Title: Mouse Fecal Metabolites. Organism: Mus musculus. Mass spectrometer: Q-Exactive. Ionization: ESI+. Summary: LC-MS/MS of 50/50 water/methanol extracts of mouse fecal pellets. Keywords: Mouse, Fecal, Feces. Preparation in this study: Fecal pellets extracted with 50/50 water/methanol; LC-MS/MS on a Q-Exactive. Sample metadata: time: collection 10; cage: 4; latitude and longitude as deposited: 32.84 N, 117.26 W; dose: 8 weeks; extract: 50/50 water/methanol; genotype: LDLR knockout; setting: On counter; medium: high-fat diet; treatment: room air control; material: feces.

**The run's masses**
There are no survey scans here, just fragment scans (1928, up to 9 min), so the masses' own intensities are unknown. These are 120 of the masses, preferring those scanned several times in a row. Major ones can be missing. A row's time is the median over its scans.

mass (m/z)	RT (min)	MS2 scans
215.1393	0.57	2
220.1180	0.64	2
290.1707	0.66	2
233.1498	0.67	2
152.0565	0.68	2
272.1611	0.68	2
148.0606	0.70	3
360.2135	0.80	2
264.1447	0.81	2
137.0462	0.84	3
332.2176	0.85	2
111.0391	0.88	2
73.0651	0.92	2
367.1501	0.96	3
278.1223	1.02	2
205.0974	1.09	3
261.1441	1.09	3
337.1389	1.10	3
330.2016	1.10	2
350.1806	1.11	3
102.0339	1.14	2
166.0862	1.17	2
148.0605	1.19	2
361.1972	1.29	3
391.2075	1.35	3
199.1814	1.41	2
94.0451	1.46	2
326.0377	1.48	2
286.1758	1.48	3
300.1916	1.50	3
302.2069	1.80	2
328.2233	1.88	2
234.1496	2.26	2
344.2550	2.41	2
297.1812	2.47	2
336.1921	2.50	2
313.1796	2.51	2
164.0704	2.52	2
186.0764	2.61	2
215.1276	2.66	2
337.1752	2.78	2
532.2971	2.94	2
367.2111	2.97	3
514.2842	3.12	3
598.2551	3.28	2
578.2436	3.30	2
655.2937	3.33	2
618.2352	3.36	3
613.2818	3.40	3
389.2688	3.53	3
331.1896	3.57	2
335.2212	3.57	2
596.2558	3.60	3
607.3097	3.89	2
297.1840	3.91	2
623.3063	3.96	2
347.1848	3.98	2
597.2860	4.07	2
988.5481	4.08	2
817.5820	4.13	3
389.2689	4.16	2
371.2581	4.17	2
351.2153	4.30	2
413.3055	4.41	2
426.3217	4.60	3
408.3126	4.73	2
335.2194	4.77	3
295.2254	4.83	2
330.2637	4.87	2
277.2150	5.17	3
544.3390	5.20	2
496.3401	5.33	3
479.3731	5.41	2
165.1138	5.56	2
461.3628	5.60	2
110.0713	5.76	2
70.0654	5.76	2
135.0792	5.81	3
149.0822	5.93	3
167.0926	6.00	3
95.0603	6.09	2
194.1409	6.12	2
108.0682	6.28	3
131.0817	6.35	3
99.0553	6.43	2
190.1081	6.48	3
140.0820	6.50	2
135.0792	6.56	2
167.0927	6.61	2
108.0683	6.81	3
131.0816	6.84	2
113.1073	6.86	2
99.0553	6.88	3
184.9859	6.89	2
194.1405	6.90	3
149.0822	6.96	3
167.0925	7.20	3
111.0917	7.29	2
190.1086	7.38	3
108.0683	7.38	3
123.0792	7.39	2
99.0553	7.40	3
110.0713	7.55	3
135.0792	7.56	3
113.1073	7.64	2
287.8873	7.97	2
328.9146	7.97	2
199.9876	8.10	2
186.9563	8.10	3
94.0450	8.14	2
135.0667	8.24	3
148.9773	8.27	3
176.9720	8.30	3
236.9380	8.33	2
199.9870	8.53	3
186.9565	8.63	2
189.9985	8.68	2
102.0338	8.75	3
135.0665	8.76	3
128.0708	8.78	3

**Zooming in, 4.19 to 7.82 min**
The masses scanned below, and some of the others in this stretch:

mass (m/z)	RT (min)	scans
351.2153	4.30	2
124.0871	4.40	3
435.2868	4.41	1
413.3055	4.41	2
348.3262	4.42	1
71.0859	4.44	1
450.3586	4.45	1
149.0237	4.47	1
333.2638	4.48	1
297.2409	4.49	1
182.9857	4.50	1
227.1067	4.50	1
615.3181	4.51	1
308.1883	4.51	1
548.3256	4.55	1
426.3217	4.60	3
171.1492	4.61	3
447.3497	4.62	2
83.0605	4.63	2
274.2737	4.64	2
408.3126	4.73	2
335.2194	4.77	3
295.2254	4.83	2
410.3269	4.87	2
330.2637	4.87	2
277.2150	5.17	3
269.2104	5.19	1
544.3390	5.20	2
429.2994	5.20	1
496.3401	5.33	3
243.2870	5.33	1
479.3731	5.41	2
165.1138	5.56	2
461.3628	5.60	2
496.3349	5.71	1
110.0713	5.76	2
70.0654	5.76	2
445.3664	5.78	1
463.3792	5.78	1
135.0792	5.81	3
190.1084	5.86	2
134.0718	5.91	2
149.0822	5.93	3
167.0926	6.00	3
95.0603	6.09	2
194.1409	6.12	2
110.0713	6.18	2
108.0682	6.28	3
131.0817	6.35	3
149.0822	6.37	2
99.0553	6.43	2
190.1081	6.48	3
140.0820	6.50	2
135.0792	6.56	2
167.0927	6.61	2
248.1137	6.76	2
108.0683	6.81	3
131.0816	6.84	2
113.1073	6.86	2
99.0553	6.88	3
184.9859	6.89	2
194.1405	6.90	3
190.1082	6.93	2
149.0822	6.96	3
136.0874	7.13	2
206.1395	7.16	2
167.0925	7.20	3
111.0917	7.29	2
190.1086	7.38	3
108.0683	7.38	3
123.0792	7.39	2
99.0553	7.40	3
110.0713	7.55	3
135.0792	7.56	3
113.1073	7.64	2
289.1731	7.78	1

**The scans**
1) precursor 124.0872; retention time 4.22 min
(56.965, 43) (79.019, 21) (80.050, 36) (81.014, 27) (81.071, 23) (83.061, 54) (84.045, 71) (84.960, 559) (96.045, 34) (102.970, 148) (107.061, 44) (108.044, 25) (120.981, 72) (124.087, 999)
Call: Ion formula probably C6H10N3+. The call may need more than this one scan.

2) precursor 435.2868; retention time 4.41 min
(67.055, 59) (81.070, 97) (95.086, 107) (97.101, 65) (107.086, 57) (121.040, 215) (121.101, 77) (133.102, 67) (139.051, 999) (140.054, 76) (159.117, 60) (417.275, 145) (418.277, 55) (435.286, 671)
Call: C24H39N2O5+; most likely C24H38N2O5 as [M+H]+. No structure assigned. (p = 0.89).
Fragment ions:
67.055 C5H7+
81.070 C6H9+
95.086 C7H11+
97.101 C7H13+
107.086 C8H11+
121.040 C6H5N2O+
121.101 C9H13+
133.102 C10H13+
139.051 C6H7N2O2+
159.117 C12H15+
417.275 C24H37N2O4+ (H2O lost)
435.286 precursor

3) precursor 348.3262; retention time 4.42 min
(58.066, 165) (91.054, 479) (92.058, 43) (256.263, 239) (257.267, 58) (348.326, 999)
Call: C23H42NO+; most likely C23H42NO as [M]+. No structure assigned. (p = 0.87). Class: Benzene and substituted derivatives.
Fragment ions:
58.066 C3H8N+
91.054 C7H7+
256.263 C16H34NO+ (C7H8 lost)
348.326 precursor
Structure candidates for C23H42NO [M]+, most likely first:
16% CCCCCCCCCCCCC(O)C[N+](C)(C)Cc1ccccc1 (in silico)
84% other

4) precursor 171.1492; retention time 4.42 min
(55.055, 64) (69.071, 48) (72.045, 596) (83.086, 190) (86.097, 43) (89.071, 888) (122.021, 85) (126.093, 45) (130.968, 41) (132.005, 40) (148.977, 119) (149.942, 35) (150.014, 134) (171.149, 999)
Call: [M+H]+ of C9H18N2O; best candidate, uncertain: 3-Cyclohexyl-1,1-dimethylurea, CN(C)C(=O)NC1CCCCC1. (p = 0.62).
Fragment ions:
55.055 C4H7+
69.071 C5H9+
72.045 C3H6NO+ (C6H13N lost)
83.086 C6H11+ (C3H8N2O lost)
86.097 C5H12N+ (C4H7NO lost)
89.071 C3H9N2O+ (C6H10 lost)
171.149 precursor
Structure candidates for C9H18N2O [M+H]+, most likely first:
62% 3-Cyclohexyl-1,1-dimethylurea, CN(C)C(=O)NC1CCCCC1
38% other

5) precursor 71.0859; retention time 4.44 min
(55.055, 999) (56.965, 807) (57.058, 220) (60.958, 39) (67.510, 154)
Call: The ion is C5H11+. Some main peaks are unassigned, so the spectrum may be mixed.

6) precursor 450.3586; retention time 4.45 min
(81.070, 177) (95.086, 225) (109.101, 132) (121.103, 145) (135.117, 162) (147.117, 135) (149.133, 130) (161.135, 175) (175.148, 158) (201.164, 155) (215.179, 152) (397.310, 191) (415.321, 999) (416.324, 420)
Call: C27H48NO4+; most likely C27H44O4 as [M+NH4]+. No structure assigned. (p = 0.81). Class: Steroids and steroid derivatives.
Fragment ions:
81.070 C6H9+
95.086 C7H11+
109.101 C8H13+
135.117 C10H15+
147.117 C11H15+
149.133 C11H17+
175.148 C13H19+
201.164 C15H21+
215.179 C16H23+
397.310 C27H41O2+ (2 H2O + NH3 lost)
415.321 C27H43O3+ (H2O + NH3 lost)

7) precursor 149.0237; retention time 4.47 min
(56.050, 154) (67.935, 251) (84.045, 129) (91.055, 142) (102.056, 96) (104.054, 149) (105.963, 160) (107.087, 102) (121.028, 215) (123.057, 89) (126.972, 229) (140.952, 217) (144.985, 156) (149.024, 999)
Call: Ion formula probably C8H5O3+. May be an in-source fragment.

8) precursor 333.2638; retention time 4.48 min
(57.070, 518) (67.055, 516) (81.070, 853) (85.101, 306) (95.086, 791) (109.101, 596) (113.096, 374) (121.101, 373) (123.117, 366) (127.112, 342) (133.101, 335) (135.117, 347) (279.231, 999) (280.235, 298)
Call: C18H37O5+; most likely C18H36O5 as [M+H]+. No structure assigned. (p = 0.97). Class: Fatty Acyls.
Fragment ions:
57.070 C4H9+
67.055 C5H7+
81.070 C6H9+
85.101 C6H13+
95.086 C7H11+
109.101 C8H13+
113.096 C7H13O+
121.101 C9H13+
123.117 C9H15+
127.112 C8H15O+
133.101 C10H13+
135.117 C10H15+
279.231 C18H31O2+ (3 H2O lost)
Structure candidates for C18H36O5 [M+H]+, most likely first:
9% 9,11,12-trihydroxyoctadecanoic acid, CCCCCCC(O)C(O)CC(O)CCCCCCCC(=O)O
6% 10,11,12-trihydroxyoctadecanoic acid, CCCCCCC(O)C(O)C(O)CCCCCCCCC(=O)O
5% 9,10,12-trihydroxyoctadecanoic acid, CCCCCCC(O)CC(O)C(O)CCCCCCCC(=O)O
80% other

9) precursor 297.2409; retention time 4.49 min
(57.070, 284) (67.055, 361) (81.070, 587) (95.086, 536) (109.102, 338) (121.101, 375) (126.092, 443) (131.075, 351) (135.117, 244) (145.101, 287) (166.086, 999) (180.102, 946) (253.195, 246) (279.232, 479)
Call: Ion formula probably C18H33O3+.

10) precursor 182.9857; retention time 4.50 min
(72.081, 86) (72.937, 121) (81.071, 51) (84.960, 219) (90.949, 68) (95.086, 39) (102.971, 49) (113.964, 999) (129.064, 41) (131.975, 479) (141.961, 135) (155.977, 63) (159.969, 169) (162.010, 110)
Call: Likely inorganic or metal-containing ion. (p = 0.80)

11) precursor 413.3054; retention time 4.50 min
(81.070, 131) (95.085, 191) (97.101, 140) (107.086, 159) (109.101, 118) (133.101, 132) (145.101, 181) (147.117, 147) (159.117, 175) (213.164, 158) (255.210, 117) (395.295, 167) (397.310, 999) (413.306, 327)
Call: C27H41O3+; most likely C27H44O5 as [M+H-2H2O]+. No structure assigned. (p = 0.75). Class: Steroids and steroid derivatives.
Fragment ions:
81.070 C6H9+
95.085 C7H11+
97.101 C7H13+
107.086 C8H11+
109.101 C8H13+
133.101 C10H13+
145.101 C11H13+
147.117 C11H15+
159.117 C12H15+
213.164 C16H21+
255.210 C19H27+
395.295 C27H39O2+ (H2O lost)
413.306 precursor

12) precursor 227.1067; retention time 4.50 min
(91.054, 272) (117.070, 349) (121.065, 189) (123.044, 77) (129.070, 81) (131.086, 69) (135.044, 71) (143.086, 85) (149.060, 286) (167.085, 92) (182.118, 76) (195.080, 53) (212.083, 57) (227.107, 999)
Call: [M+H]+ of C15H14O2; best candidate, uncertain: Pinosylvin methyl ether, COc1cc(O)cc(C=Cc2ccccc2)c1. (p = 0.65). Class: Stilbenes.
Fragment ions:
91.054 C7H7+
117.070 C9H9+
121.065 C8H9O+
123.044 C7H7O2+
129.070 C10H9+ (C5H6O2 lost)
131.086 C10H11+ (C5H4O2 lost)
135.044 C8H7O2+ (C7H8 lost)
143.086 C11H11+ (C4H4O2 lost)
149.060 C9H9O2+ (C6H6 lost)
167.085 C13H11+ (C2H4O2 lost)
195.080 C14H11O+ (CH4O lost)
227.107 precursor
Structure candidates for C15H14O2 [M+H]+, most likely first:
65% Pinosylvin methyl ether, COc1cc(O)cc(C=Cc2ccccc2)c1
4% C=C1C(OC)=CC(=O)C1C=Cc1ccccc1
3% 5-methoxy-2-[(E)-2-phenylethenyl]phenol, COc1ccc(C=Cc2ccccc2)c(O)c1
28% other

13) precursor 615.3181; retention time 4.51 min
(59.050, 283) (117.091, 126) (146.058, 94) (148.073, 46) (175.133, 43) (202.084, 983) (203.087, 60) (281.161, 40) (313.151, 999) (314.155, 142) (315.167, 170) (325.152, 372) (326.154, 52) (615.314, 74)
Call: [M+Na]+ of C33H44N4O6; best candidate, uncertain: Urobilinogen, CCC1=C(C)C(Cc2[nH]c(Cc3[nH]c(CC4NC(=O)C(C)=C4CC)c(C)c3CCC(=O)O)c(CCC(=O)O)c2C)NC1=O. (p = 0.55). Class: Tetrapyrroles and derivatives.
Fragment ions:
59.050 C3H7O+
117.091 C6H13O2+
146.058 C7H9NNaO+
148.073 C7H11NNaO+
175.133 C9H19O3+
202.084 C10H13NNaO2+
615.314 precursor
Structure candidates for C33H44N4O6 [M+Na]+, most likely first:
55% Urobilinogen, CCC1=C(C)C(Cc2[nH]c(Cc3[nH]c(CC4NC(=O)C(C)=C4CC)c(C)c3CCC(=O)O)c(CCC(=O)O)c2C)NC1=O
16% CCC1=C(C)C(Cc2[nH]c(Cc3[nH]c(CC4NC(=O)C(CC)=C4C)c(C)c3CCC(=O)O)c(CCC(=O)O)c2C)NC1=O
29% other

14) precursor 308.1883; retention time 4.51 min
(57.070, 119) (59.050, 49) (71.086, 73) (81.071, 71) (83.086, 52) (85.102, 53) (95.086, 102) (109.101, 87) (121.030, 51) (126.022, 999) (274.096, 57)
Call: C14H30NO4S+; most likely C14H29NO4S as [M+H]+. No structure assigned. (p = 0.98). Class: Fatty Acyls.
Fragment ions:
57.070 C4H9+
59.050 C3H7O+
71.086 C5H11+
81.071 C6H9+
83.086 C6H11+
85.102 C6H13+
95.086 C7H11+
109.101 C8H13+
126.022 C2H8NO3S+
Structure candidates for C14H29NO4S [M+H]+, most likely first:
20% Tau-C12:0, CCCCCCCCCCCC(=O)NCCS(=O)(=O)O
80% other

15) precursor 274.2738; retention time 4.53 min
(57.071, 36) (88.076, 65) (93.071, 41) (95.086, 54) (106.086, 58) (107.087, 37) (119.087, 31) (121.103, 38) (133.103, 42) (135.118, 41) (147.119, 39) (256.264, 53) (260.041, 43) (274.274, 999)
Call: The ion is C16H36NO2+.

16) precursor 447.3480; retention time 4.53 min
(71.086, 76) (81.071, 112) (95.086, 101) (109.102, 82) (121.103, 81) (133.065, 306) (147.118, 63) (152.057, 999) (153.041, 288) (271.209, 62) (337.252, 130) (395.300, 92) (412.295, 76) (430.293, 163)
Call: Ion formula probably C28H47O4+. A better scan would help confirm this. Some main peaks are unassigned, so the spectrum may be mixed.

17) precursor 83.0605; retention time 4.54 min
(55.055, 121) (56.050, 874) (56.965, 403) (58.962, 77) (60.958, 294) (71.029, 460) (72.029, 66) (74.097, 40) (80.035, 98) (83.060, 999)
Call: The ion is C4H7N2+. A better scan would help confirm this.

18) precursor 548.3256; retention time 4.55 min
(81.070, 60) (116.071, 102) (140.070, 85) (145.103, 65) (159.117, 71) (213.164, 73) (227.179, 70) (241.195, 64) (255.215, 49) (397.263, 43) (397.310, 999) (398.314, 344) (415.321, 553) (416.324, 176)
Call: C27H50NO8S+; most likely C27H46O8S as [M+NH4]+. No structure assigned.

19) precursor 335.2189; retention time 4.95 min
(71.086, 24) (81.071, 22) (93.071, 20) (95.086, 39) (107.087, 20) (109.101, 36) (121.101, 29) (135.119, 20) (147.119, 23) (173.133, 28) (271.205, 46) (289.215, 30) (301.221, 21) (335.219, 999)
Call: Best formula C18H32O4 as [M+Na]+; not identified further.
Fragment ions:
71.086 C5H11+
81.071 C6H9+
93.071 C7H9+
95.086 C7H11+
107.087 C8H11+
109.101 C8H13+
121.101 C9H13+
173.133 C13H17+
271.205 C17H28NaO+ (CH2O2 + H2O lost)
289.215 C17H30NaO2+ (CH2O2 lost)
335.219 precursor

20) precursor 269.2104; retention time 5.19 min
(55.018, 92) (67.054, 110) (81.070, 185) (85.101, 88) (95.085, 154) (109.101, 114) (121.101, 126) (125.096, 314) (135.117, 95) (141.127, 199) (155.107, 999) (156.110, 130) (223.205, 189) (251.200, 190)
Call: The ion is C16H29O3+. (p = 0.99).
Fragment ions:
55.018 C3H3O+
67.054 C5H7+
81.070 C6H9+
85.101 C6H13+
95.085 C7H11+
109.101 C8H13+
121.101 C9H13+
125.096 C8H13O+
135.117 C10H15+
141.127 C9H17O+
155.107 C9H15O2+
223.205 C15H27O+ (CH2O2 lost)
251.200 C16H27O2+ (H2O lost)

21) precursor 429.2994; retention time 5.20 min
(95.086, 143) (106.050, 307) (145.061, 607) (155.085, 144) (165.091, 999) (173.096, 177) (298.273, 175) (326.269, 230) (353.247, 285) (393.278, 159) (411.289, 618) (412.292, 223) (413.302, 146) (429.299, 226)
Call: The ion is C25H42NaO4+. Another ion of the same compound would help confirm this. (p = 0.91).
Fragment ions:
95.086 C7H11+
155.085 C12H11+
165.091 C10H13O2+
173.096 C12H13O+
411.289 C25H40NaO3+ (H2O lost)
429.299 precursor

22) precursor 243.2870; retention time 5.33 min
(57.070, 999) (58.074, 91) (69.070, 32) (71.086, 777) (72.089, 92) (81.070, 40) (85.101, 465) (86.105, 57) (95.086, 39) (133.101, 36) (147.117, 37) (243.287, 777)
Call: Ion formula probably C16H36N+. What was isolated is the M+1 isotope of that ion. (p = 0.77)

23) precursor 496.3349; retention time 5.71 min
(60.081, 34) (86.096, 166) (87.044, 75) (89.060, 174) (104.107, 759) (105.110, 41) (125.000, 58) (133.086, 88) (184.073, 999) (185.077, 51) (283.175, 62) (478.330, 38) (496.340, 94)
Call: The ion is C24H51NO7P+. (p = 1.00). Class: Glycerophospholipids.
Fragment ions:
86.096 C5H12N+
87.044 C4H7O2+
104.107 C5H14NO+
125.000 C2H6O4P+
184.073 C5H15NO4P+
496.340 precursor

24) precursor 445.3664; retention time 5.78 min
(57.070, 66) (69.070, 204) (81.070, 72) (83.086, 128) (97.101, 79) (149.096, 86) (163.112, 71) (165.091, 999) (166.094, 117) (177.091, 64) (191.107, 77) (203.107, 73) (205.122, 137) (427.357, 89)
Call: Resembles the [M+H]+ spectrum of alpha-Tocopherol (Cc1c(C)c2c(c(C)c1O)CCC(C)(CCCC(C)CCCC(C)CCCC(C)C)O2, m/z 431.3884); the precursor differs by +O -H2. Ion C29H49O3+, neutral C29H48O3. The formula is firmer than the structure.
Fragment ions:
57.070 C4H9+
69.070 C5H9+
81.070 C6H9+
83.086 C6H11+
97.101 C7H13+
149.096 C10H13O+
163.112 C11H15O+
165.091 C10H13O2+
177.091 C11H13O2+
191.107 C12H15O2+
205.122 C13H17O2+

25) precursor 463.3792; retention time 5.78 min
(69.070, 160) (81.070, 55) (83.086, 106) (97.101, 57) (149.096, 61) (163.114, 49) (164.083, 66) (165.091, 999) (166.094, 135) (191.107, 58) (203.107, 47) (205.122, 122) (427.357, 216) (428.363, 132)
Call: Tentatively Cc1c(C)c2c(c(C)c1O)CCC(C)(CCCC(C)CCCC(C)(O)CCCC(C)(C)O)O2 or a related isomer (C29H50O4, [M+H]+). (p = 0.51). Class: Prenol lipids.
Fragment ions:
69.070 C5H9+
81.070 C6H9+
83.086 C6H11+
97.101 C7H13+
149.096 C10H13O+
165.091 C10H13O2+
191.107 C12H15O2+
203.107 C13H15O2+
205.122 C13H17O2+
427.357 C29H47O2+ (2 H2O lost)
Structure candidates for C29H50O4 [M+H]+, most likely first:
15% Cc1c(C)c2c(c(C)c1O)CCC(C)(CCCC(C)CCCC(C)(O)CCCC(C)(C)O)O2
5% Cc1c(C)c2c(c(C)c1O)CCC(C)(CCCC(C)CC(O)CC(C)CCCC(C)(C)O)O2
80% other

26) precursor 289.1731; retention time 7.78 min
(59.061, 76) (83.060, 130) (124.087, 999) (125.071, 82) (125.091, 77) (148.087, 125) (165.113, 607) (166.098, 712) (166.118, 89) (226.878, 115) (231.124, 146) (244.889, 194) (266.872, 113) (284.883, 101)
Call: Small ions: 83.060 C4H7N2+, 59.061 C2H7N2+.

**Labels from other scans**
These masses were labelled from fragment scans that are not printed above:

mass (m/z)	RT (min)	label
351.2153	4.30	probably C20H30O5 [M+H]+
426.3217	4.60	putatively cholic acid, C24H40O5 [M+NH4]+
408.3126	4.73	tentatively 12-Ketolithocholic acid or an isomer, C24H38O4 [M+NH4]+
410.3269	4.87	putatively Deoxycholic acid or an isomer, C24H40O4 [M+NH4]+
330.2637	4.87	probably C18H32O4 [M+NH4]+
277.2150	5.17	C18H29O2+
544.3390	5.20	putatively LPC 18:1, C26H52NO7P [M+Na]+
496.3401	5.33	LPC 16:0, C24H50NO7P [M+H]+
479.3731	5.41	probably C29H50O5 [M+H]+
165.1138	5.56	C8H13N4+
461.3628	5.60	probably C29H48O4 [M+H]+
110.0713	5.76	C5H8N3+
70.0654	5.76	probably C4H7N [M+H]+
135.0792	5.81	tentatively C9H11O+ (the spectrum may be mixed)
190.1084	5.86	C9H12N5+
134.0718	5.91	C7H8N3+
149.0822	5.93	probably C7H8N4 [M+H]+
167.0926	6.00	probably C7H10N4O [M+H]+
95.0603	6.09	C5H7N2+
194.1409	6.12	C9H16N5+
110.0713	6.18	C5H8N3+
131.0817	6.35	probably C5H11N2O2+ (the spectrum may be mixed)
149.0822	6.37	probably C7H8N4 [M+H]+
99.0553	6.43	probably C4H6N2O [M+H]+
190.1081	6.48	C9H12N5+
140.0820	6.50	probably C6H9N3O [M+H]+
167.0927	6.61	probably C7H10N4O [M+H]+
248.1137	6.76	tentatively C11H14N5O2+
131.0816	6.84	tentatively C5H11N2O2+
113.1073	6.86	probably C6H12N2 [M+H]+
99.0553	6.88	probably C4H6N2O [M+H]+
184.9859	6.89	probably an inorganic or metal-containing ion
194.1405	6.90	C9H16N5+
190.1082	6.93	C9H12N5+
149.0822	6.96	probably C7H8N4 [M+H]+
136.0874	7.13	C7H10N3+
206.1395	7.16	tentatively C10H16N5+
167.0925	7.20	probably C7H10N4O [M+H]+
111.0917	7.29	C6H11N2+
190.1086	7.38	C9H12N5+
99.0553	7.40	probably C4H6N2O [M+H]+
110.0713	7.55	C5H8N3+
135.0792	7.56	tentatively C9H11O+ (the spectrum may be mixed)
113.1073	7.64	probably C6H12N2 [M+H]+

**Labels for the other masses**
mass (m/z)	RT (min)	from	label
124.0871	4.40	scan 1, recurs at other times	tentatively C6H10N3+ (perhaps background, or a peak's tail)
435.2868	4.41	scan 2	probably C24H38N2O5 [M+H]+
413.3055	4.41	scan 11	probably C27H44O5 [M+H-2H2O]+
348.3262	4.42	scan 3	probably C23H42NO [M]+
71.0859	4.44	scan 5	probably C5H11+ (the spectrum may be mixed)
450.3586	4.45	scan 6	probably C27H44O4 [M+NH4]+
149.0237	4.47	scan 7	tentatively C8H5O3+
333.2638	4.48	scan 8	probably C18H36O5 [M+H]+
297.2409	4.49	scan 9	tentatively C18H33O3+
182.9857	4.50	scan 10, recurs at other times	probably an inorganic or metal-containing ion (perhaps background, or a peak's tail)
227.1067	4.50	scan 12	tentatively Pinosylvin methyl ether, C15H14O2 [M+H]+
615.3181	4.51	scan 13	tentatively Urobilinogen, C33H44N4O6 [M+Na]+
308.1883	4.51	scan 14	probably C14H29NO4S [M+H]+
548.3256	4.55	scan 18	probably C27H46O8S [M+NH4]+
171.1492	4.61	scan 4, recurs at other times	tentatively 3-Cyclohexyl-1,1-dimethylurea, C9H18N2O [M+H]+ (perhaps background, or a peak's tail)
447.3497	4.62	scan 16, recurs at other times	tentatively C28H47O4+ (the spectrum may be mixed) (perhaps background, or a peak's tail)
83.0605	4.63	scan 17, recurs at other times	probably C4H7N2+ (perhaps background, or a peak's tail)
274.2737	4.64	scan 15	probably C16H36NO2+
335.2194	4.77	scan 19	probably C18H32O4 [M+Na]+
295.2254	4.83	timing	probably [M+H-H2O]+ of the molecule that gives 330.2637 (C18H32O4)
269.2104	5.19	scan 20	C16H29O3+
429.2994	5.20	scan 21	probably C25H42NaO4+
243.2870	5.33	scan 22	perhaps an isotope peak of C16H36N+
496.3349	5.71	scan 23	C24H51NO7P+
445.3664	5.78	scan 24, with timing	probably [M+H-H2O]+ of the molecule that gives 463.3792 (C29H50O4)
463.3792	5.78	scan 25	tentatively Cc1c(C)c2c(c(C)c1O)CCC(C)(CCCC(C)CCCC(C)(O)CCCC(C)(C)O)O2 or an isomer, C29H50O4 [M+H]+
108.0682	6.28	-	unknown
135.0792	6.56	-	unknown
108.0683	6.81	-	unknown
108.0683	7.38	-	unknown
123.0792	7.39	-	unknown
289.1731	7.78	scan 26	unknown

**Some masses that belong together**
- At 4.87 min, 2 masses probably come from one molecule, C18H32O4: 330.2637 [M+NH4]+ and 295.2254 [M+H-H2O]+.
- At 5.78 min, 2 masses probably come from one molecule, tentatively Cc1c(C)c2c(c(C)c1O)CCC(C)(CCCC(C)CCCC(C)(O)CCCC(C)(C)O)O2 or an isomer (C29H50O4): 463.3792 [M+H]+ and 445.3664 [M+H-H2O]+.